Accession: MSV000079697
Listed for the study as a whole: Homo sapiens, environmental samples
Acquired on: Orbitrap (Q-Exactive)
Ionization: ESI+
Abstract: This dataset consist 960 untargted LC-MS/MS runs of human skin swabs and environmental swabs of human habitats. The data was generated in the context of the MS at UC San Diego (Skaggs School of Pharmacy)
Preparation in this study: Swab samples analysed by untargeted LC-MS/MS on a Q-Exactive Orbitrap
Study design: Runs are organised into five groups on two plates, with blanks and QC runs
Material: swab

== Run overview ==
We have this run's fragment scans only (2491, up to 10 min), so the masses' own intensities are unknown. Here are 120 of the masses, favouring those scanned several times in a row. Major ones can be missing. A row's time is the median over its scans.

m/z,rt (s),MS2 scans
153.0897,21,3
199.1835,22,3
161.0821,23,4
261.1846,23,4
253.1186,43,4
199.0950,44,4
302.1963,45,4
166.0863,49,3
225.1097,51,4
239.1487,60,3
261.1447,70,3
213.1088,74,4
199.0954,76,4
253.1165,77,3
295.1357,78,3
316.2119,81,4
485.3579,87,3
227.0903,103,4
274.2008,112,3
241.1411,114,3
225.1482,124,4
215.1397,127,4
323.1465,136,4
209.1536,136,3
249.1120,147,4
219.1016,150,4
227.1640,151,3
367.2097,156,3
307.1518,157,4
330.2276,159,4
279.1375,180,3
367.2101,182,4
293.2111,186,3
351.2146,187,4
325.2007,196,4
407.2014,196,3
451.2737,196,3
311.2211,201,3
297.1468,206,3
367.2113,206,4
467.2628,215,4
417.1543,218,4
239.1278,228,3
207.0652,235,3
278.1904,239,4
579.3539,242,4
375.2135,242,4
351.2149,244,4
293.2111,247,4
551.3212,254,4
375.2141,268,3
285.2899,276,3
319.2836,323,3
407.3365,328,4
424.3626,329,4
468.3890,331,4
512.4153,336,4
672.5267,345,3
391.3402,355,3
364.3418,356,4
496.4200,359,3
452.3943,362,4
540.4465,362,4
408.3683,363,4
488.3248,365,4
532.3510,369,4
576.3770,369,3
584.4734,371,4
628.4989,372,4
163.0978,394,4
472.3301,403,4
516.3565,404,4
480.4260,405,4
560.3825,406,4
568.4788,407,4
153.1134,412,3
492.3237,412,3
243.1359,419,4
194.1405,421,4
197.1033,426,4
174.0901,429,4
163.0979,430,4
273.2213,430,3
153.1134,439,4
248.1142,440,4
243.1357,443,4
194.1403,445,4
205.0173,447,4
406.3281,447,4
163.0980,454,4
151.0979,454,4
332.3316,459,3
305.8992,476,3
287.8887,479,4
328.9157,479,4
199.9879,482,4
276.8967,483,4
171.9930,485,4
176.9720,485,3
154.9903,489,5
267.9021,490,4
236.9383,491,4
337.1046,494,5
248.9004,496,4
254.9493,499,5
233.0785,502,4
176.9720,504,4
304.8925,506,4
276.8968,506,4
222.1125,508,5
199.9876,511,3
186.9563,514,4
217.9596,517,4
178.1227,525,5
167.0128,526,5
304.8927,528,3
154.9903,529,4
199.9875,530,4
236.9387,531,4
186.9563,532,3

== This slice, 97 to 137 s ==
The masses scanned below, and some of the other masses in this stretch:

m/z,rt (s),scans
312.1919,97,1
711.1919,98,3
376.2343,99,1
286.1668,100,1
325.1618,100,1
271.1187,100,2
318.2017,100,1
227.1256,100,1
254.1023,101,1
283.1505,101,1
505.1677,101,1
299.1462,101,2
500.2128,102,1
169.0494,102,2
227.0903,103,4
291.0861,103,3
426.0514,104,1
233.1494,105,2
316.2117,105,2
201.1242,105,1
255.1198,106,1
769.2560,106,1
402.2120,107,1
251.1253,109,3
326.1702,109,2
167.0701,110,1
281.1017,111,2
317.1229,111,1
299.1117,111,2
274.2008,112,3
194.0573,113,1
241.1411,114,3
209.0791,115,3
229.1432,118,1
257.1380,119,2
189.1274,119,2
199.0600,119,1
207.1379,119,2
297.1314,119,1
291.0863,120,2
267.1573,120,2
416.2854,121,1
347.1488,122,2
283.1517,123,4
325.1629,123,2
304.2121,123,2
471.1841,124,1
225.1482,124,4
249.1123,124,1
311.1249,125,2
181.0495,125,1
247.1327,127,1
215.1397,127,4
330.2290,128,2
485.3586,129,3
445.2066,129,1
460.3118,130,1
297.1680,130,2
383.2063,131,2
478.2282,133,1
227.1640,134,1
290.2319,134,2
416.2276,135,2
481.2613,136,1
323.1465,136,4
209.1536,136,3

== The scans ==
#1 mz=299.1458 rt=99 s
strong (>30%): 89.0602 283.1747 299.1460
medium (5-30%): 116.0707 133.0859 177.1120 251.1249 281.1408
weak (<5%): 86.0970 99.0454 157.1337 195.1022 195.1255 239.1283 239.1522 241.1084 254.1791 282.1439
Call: Ion formula probably C13H24NaO6+. A better scan would help confirm this.
Peak formulas, by exact mass: m/z 89.0602 C4H9O2+ | m/z 133.0859 C6H13O3+ | m/z 177.1120 C8H17O4+ | m/z 195.1022 C11H15O3+ | m/z 239.1283 C13H19O4+ | m/z 251.1249 C12H20NaO4+ (loss of CH4O2) | m/z 299.1460 precursor

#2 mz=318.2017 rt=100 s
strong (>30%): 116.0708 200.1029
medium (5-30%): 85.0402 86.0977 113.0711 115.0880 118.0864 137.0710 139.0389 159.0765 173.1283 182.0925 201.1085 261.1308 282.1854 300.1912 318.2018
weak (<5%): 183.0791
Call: Ion formula probably C14H28N3O5+.
Peak formulas, by exact mass: m/z 85.0402 C3H5N2O+ | m/z 113.0711 C5H9N2O+ | m/z 116.0708 C5H10NO2+ | m/z 118.0864 C5H12NO2+ | m/z 137.0710 C7H9N2O+ | m/z 139.0389 C7H7O3+ | m/z 159.0765 C6H11N2O3+ | m/z 173.1283 C8H17N2O2+ | m/z 200.1029 C8H14N3O3+ | m/z 300.1912 C14H26N3O4+ (loss of H2O) | m/z 318.2018 precursor

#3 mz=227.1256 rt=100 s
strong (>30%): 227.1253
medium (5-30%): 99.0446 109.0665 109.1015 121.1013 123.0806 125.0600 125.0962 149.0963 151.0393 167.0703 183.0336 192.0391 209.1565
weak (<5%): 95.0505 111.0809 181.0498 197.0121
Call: No confident formula. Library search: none.

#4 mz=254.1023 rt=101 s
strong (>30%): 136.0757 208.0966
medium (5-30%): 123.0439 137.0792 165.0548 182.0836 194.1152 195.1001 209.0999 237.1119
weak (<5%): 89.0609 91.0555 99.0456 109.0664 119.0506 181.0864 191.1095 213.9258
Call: Mass differences fit CH2O2 to 208.0966. Candidate ion formulas, none certain: C12H16NO5+ 0.89. Top candidate: [M+H]+ of C12H15NO5. If C12H16NO5+: fragment formulas: 208.0966 C11H14NO3+, 165.0548 C9H9O3+, 136.0757 C8H10NO+, 123.0439 C7H7O2+. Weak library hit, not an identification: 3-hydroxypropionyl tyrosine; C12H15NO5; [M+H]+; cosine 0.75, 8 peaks.

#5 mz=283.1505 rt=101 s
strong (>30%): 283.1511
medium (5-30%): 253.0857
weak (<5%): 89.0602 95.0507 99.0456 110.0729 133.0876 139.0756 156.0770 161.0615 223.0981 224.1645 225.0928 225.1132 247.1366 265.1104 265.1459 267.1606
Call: Ion formula probably C13H24NaO5+. A better scan would help confirm this.

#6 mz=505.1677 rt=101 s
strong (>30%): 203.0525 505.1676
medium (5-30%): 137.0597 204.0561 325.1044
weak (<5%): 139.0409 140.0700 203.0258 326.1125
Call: Formula C23H30O11, ion [M+Na]+. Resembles Hovetrichoside A (COc1cc(C(CO)C(OC2OC(CO)C(O)C(O)C2O)c2ccc(O)c(OC)c2)ccc1O) but not peak for peak; possibly an isomer.
Peak formulas, by exact mass: m/z 137.0597 C8H9O2+ | m/z 203.0525 C6H12NaO6+ | m/z 325.1044 C17H18NaO5+ | m/z 505.1676 precursor

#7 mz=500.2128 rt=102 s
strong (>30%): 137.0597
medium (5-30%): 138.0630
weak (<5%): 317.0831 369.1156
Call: Comes out with scan 6, and together they fit one molecule, C23H30O11, as [M+Na]+ there and [M+NH4]+ here. The ion is then C23H34NO11+.
Peak formulas, by exact mass: m/z 137.0597 C8H9O2+
Candidates for C23H30O11 [M+NH4]+, with the chance of each: 12% Hovetrichoside A, COc1cc(C(CO)C(OC2OC(CO)C(O)C(O)C2O)c2ccc(O)c(OC)c2)ccc1O | 11% COc1cc(C(CO)C(O)c2ccc(OC3OC(CO)C(O)C(O)C3O)c(OC)c2)ccc1O | 77% none of these

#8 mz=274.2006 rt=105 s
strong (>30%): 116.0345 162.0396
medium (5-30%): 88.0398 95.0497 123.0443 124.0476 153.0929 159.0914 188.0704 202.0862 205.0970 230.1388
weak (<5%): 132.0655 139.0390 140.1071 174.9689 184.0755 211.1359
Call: Ion formula probably C14H28NO4+. A better scan would help confirm this.
Peak formulas, by exact mass: m/z 88.0398 C3H6NO2+ | m/z 95.0497 C6H7O+ | m/z 116.0345 C4H6NO3+ | m/z 123.0443 C7H7O2+ | m/z 132.0655 C5H10NO3+ | m/z 139.0390 C7H7O3+ | m/z 230.1388 C11H20NO4+ (loss of C3H8)

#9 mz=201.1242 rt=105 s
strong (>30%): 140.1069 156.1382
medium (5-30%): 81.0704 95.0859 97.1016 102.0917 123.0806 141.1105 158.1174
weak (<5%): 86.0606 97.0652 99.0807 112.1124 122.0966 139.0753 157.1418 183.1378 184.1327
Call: Ion formula probably C9H17N2O3+. A better scan would help confirm this.
Peak formulas, by exact mass: m/z 81.0704 C6H9+ | m/z 95.0859 C7H11+ | m/z 97.0652 C6H9O+ | m/z 97.1016 C7H13+ | m/z 102.0917 C5H12NO+ (loss of C4H5NO2) | m/z 123.0806 C8H11O+ (loss of CH6N2O2) | m/z 140.1069 C8H14NO+ (loss of CH3NO2) | m/z 158.1174 C8H16NO2+ (loss of HNCO)

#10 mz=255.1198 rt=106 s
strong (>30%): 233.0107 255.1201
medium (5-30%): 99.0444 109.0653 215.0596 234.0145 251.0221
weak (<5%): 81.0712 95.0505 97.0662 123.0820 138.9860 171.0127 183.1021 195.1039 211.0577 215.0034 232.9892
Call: Ion formula probably C11H20NaO5+. This ion alone may not settle the call. Much of the strong signal is not assigned to this ion.

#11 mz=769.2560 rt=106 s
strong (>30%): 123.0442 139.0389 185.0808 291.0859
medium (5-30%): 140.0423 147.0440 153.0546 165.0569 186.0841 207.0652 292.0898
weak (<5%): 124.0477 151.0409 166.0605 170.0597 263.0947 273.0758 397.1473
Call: Ion formula probably C35H45O19+.
Peak formulas, by exact mass: m/z 123.0442 C7H7O2+ | m/z 139.0389 C7H7O3+ | m/z 147.0440 C9H7O2+ | m/z 153.0546 C8H9O3+ | m/z 185.0808 C9H13O4+ | m/z 207.0652 C11H11O4+ | m/z 291.0859 C15H15O6+

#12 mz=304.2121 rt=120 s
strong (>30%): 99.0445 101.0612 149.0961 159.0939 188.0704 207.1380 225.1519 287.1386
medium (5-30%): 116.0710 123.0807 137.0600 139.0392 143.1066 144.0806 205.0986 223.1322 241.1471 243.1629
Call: Ion formula probably C15H30NO5+. A better scan would help confirm this.

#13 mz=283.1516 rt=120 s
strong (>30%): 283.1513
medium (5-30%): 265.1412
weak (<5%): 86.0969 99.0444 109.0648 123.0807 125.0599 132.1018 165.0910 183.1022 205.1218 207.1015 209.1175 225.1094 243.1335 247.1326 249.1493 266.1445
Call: C13H24NaO5+; most likely C13H24O5 as [M+Na]+. No structure assigned.
Peak formulas, by exact mass: m/z 99.0444 C5H7O2+ | m/z 109.0648 C7H9O+ | m/z 123.0807 C8H11O+ | m/z 125.0599 C7H9O2+ | m/z 183.1022 C10H15O3+ | m/z 205.1218 C13H17O2+ | m/z 209.1175 C12H17O3+ | m/z 225.1094 C10H18NaO4+ (loss of C3H6O) | m/z 265.1412 C13H22NaO4+ (loss of H2O) | m/z 283.1513 precursor

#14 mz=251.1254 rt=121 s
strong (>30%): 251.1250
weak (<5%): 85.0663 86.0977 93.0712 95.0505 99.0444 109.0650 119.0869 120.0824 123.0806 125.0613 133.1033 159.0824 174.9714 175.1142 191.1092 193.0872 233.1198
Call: Fragments with one fitting formula: 123.0806 C8H11O+, 109.0650 C7H9O+, 99.0444 C5H7O2+. No confident formula. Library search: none.

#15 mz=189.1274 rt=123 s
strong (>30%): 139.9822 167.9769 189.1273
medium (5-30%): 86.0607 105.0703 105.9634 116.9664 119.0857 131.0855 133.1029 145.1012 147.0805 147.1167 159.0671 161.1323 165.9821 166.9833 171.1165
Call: The ion is C13H17O+. Much of the strong signal is not assigned to this ion.

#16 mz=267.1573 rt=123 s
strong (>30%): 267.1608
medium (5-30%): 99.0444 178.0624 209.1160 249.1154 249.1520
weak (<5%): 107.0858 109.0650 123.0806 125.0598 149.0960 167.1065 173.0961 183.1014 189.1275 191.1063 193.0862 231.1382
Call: C15H23O4+; most likely C15H22O4 as [M+H]+. No structure assigned.
Peak formulas, by exact mass: m/z 99.0444 C5H7O2+ | m/z 107.0858 C8H11+ | m/z 109.0650 C7H9O+ | m/z 123.0806 C8H11O+ | m/z 125.0598 C7H9O2+ | m/z 149.0960 C10H13O+ | m/z 167.1065 C10H15O2+ | m/z 173.0961 C12H13O+ | m/z 178.0624 C10H10O3+• | m/z 183.1014 C10H15O3+ (loss of C5H8O) | m/z 189.1275 C13H17O+ (loss of C2H6O3) | m/z 191.1063 C12H15O2+ (loss of C3H8O2) | m/z 193.0862 C11H13O3+ (loss of C4H10O) | m/z 231.1382 C15H19O2+ (loss of 2 H2O) | m/z 267.1608 precursor

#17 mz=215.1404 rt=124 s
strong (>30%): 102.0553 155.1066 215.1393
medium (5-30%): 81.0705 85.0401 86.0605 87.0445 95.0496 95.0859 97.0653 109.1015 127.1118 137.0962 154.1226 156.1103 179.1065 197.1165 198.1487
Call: [M+H]+ of C10H18N2O3; best candidate, uncertain: Dethiobiotin, CC1NC(=O)NC1CCCCCC(=O)O.
Peak formulas, by exact mass: m/z 81.0705 C6H9+ | m/z 85.0401 C3H5N2O+ | m/z 86.0605 C4H8NO+ | m/z 87.0445 C4H7O2+ | m/z 95.0496 C6H7O+ | m/z 95.0859 C7H11+ | m/z 97.0653 C6H9O+ | m/z 102.0553 C4H8NO2+ | m/z 109.1015 C8H13+ | m/z 127.1118 C8H15O+ (loss of C2H4N2O2) | m/z 137.0962 C9H13O+ (loss of CH6N2O2) | m/z 154.1226 C9H16NO+ (loss of CH3NO2) | m/z 155.1066 C9H15O2+ (loss of CH4N2O) | m/z 215.1393 precursor
Candidates for C10H18N2O3 [M+H]+, with the chance of each: 59% Dethiobiotin, CC1NC(=O)NC1CCCCCC(=O)O | 41% none of these

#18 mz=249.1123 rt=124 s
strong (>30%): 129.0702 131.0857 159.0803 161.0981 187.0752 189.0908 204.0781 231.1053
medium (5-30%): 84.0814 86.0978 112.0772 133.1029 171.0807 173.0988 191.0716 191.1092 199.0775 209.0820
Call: Mass differences fit C2H4O2 to 189.0908. Fragments with one fitting formula: 131.0857 C10H11+, 129.0702 C10H9+, 84.0814 C5H10N+. Commonly read as 84.0814 (lysine or pipecolate immonium), though other structures fit. No confident formula. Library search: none.

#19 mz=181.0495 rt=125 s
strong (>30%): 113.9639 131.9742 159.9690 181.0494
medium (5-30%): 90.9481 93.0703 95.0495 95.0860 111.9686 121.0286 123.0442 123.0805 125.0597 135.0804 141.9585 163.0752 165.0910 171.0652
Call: The ion is C9H9O4+. Much of the strong signal is not assigned to this ion.

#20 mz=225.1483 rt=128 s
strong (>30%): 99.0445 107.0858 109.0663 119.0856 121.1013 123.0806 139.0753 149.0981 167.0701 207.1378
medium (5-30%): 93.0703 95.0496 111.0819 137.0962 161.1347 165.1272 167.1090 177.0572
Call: C13H21O3+; most likely C13H20O3 as [M+H]+. No structure assigned.
Peak formulas, by exact mass: m/z 93.0703 C7H9+ | m/z 95.0496 C6H7O+ | m/z 99.0445 C5H7O2+ | m/z 107.0858 C8H11+ | m/z 119.0856 C9H11+ | m/z 121.1013 C9H13+ | m/z 123.0806 C8H11O+ | m/z 137.0962 C9H13O+ (loss of C4H8O2) | m/z 139.0753 C8H11O2+ (loss of C5H10O) | m/z 165.1272 C11H17O+ (loss of C2H4O2) | m/z 167.0701 C9H11O3+ (loss of C4H10) | m/z 207.1378 C13H19O2+ (loss of H2O)

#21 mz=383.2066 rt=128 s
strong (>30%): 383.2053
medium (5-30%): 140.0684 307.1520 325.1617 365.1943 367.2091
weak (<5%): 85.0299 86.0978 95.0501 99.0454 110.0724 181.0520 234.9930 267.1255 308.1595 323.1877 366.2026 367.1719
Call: No confident formula. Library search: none.

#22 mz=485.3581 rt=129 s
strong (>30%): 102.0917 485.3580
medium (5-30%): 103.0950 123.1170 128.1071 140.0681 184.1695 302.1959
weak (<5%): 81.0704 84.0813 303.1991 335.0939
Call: [M+H]+ of C26H48N2O6, probably CC1(C)CC(OC(=O)CCC(=O)OC2CC(C)(C)N(CCO)C(C)(C)C2)CC(C)(C)N1CCO.
Peak formulas, by exact mass: m/z 84.0813 C5H10N+ tetrahydropyridinium (piperidine type) | m/z 102.0917 C5H12NO+ | m/z 123.1170 C9H15+ | m/z 128.1071 C7H14NO+ | m/z 184.1695 C11H22NO+ from *C1CC(C)(C)N(CCO)C(C)(C)C1 | m/z 302.1959 C15H28NO5+ from *OC(=O)CCC(=O)OC1CC(C)(C)N(CCO)C(C)(C)C1 | m/z 485.3580 precursor
Candidates for C26H48N2O6 [M+H]+, with the chance of each: 72% CC1(C)CC(OC(=O)CCC(=O)OC2CC(C)(C)N(CCO)C(C)(C)C2)CC(C)(C)N1CCO | 4% CCON1C(C)(C)CC(OC(=O)CCC(=O)OC2CC(C)(C)N(OCC)C(C)(C)C2)CC1(C)C | 24% none of these

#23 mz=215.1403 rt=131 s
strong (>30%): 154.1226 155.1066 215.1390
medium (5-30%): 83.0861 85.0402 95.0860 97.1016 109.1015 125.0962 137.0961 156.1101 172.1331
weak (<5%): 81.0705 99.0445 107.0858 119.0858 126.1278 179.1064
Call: Ion formula probably C10H19N2O3+.
Peak formulas, by exact mass: m/z 81.0705 C6H9+ | m/z 83.0861 C6H11+ | m/z 85.0402 C3H5N2O+ | m/z 95.0860 C7H11+ | m/z 97.1016 C7H13+ | m/z 99.0445 C5H7O2+ | m/z 107.0858 C8H11+ | m/z 109.1015 C8H13+ | m/z 119.0858 C9H11+ | m/z 125.0962 C8H13O+ (loss of C2H6N2O2) | m/z 126.1278 C8H16N+ (loss of C2H3NO3) | m/z 137.0961 C9H13O+ (loss of CH6N2O2) | m/z 154.1226 C9H16NO+ (loss of CH3NO2) | m/z 155.1066 C9H15O2+ (loss of CH4N2O) | m/z 172.1331 C9H18NO2+ (loss of HNCO) | m/z 215.1390 precursor

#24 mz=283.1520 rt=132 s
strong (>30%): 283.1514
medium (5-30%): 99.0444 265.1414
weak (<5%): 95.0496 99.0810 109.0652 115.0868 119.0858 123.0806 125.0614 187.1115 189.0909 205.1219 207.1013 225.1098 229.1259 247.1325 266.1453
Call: C13H24NaO5+; most likely C13H24O5 as [M+Na]+. No structure assigned. A better scan would help confirm this.
Peak formulas, by exact mass: m/z 95.0496 C6H7O+ | m/z 99.0444 C5H7O2+ | m/z 99.0810 C6H11O+ | m/z 109.0652 C7H9O+ | m/z 119.0858 C9H11+ | m/z 123.0806 C8H11O+ | m/z 187.1115 C13H15O+ | m/z 205.1219 C13H17O2+ | m/z 225.1098 C10H18NaO4+ (loss of C3H6O) | m/z 265.1414 C13H22NaO4+ (loss of H2O) | m/z 283.1514 precursor

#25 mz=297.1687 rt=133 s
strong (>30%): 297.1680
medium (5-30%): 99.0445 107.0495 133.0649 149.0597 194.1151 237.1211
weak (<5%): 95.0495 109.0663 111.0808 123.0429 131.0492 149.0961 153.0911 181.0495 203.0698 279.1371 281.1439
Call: Fragments with one fitting formula: 149.0961 C10H13O+, 111.0808 C7H11O+, 107.0495 C7H7O+, 99.0445 C5H7O2+, 95.0495 C6H7O+. No confident formula. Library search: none.

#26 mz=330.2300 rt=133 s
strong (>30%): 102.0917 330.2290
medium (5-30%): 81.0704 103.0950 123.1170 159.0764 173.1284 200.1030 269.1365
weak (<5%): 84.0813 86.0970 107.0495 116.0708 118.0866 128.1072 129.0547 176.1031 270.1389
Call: Fragments with one fitting formula: 123.1170 C9H15+, 102.0917 C5H12NO+, 81.0704 C6H9+. Candidate ion formulas, none certain: C16H33N3O2P+ 0.09. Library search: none.

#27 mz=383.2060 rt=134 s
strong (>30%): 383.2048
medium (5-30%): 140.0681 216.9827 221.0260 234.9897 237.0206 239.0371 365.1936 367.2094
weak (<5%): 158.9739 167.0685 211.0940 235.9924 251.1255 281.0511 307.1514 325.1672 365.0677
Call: Ion formula probably C18H32NaO7+. A better scan would help confirm this.

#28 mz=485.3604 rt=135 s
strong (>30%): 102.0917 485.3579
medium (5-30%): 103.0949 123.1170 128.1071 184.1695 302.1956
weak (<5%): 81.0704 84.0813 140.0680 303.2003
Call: [M+H]+ of C26H48N2O6, probably CC1(C)CC(OC(=O)CCC(=O)OC2CC(C)(C)N(CCO)C(C)(C)C2)CC(C)(C)N1CCO.
Peak formulas, by exact mass: m/z 84.0813 C5H10N+ tetrahydropyridinium (piperidine type) | m/z 102.0917 C5H12NO+ | m/z 123.1170 C9H15+ | m/z 128.1071 C7H14NO+ | m/z 184.1695 C11H22NO+ from *C1CC(C)(C)N(CCO)C(C)(C)C1 | m/z 302.1956 C15H28NO5+ from *OC(=O)CCC(=O)OC1CC(C)(C)N(CCO)C(C)(C)C1 | m/z 485.3579 precursor
Candidates for C26H48N2O6 [M+H]+, with the chance of each: 72% CC1(C)CC(OC(=O)CCC(=O)OC2CC(C)(C)N(CCO)C(C)(C)C2)CC(C)(C)N1CCO | 4% CCON1C(C)(C)CC(OC(=O)CCC(=O)OC2CC(C)(C)N(OCC)C(C)(C)C2)CC1(C)C | 24% none of these

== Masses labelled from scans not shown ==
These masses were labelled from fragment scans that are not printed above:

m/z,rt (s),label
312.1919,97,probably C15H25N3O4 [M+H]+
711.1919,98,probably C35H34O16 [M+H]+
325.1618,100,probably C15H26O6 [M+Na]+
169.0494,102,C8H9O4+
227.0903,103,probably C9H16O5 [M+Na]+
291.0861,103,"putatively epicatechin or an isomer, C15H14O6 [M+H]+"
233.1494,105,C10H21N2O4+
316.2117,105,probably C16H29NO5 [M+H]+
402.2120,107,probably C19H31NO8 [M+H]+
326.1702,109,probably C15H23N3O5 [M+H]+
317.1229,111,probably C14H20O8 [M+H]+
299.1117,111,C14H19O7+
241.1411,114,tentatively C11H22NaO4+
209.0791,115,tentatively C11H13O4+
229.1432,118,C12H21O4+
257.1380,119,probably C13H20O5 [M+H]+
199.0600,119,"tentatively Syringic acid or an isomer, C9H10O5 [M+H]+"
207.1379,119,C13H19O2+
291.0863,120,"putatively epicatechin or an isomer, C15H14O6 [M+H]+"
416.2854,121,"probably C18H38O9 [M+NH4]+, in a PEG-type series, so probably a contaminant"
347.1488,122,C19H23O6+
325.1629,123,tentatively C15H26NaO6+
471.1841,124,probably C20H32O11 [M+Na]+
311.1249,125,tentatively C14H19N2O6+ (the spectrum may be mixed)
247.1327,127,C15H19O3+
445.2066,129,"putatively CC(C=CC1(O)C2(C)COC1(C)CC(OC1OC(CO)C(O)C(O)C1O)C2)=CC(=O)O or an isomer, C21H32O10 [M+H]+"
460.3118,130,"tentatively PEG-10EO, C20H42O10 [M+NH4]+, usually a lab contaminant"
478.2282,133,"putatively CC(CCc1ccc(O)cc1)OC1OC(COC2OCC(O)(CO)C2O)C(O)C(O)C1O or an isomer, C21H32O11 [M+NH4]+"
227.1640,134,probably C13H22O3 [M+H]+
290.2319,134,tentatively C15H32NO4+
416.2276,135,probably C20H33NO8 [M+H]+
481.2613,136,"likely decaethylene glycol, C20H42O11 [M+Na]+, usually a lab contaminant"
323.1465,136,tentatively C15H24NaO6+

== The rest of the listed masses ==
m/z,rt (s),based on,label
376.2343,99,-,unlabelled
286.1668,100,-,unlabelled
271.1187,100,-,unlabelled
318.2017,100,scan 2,tentatively C14H28N3O5+
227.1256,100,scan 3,unlabelled
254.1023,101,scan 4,unlabelled
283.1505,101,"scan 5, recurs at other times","tentatively C13H24NaO5+ (perhaps background, or a peak's tail)"
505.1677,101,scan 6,"tentatively Hovetrichoside A or an isomer, C23H30O11 [M+Na]+"
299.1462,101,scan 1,tentatively C13H24NaO6+
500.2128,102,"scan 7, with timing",probably [M+NH4]+ of the molecule that gives 505.1677 (tentatively Hovetrichoside A or an isomer)
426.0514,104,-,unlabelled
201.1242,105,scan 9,tentatively C9H17N2O3+
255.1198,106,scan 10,tentatively C11H20NaO5+ (the spectrum may be mixed)
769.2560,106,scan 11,tentatively C35H45O19+
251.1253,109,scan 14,unlabelled
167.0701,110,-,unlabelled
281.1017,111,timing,probably [M+H-2H2O]+ of the molecule that gives 317.1229 (C14H20O8)
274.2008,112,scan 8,tentatively C14H28NO4+
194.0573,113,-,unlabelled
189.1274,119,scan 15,probably C13H17O+ (the spectrum may be mixed)
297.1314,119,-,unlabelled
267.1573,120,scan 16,probably C15H22O4 [M+H]+
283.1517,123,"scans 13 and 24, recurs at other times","probably C13H24O5 [M+Na]+ (perhaps background, or a peak's tail)"
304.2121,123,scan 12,tentatively C15H30NO5+
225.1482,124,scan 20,probably C13H20O3 [M+H]+
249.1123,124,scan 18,unlabelled
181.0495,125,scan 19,probably C9H9O4+ (the spectrum may be mixed)
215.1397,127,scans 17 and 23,"tentatively Dethiobiotin, C10H18N2O3 [M+H]+"
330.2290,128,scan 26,unlabelled
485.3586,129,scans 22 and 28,"likely CC1(C)CC(OC(=O)CCC(=O)OC2CC(C)(C)N(CCO)C(C)(C)C2)CC(C)(C)N1CCO, C26H48N2O6 [M+H]+, usually a lab contaminant"
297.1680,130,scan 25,unlabelled
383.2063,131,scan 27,tentatively C18H32NaO7+
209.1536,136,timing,probably [M+H-H2O]+ of the molecule that gives 227.1640 (C13H22O3)

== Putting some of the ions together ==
- At 101 s, 2 masses probably come from one molecule, tentatively Hovetrichoside A or an isomer (C23H30O11): 505.1677 [M+Na]+ and 500.2128 [M+NH4]+.
- At 111 s, 2 masses probably come from one molecule, C14H20O8: 317.1229 [M+H]+ and 281.1017 [M+H-2H2O]+.
- At 134 s, 2 masses probably come from one molecule, C13H22O3: 227.1640 [M+H]+ and 209.1536 [M+H-H2O]+.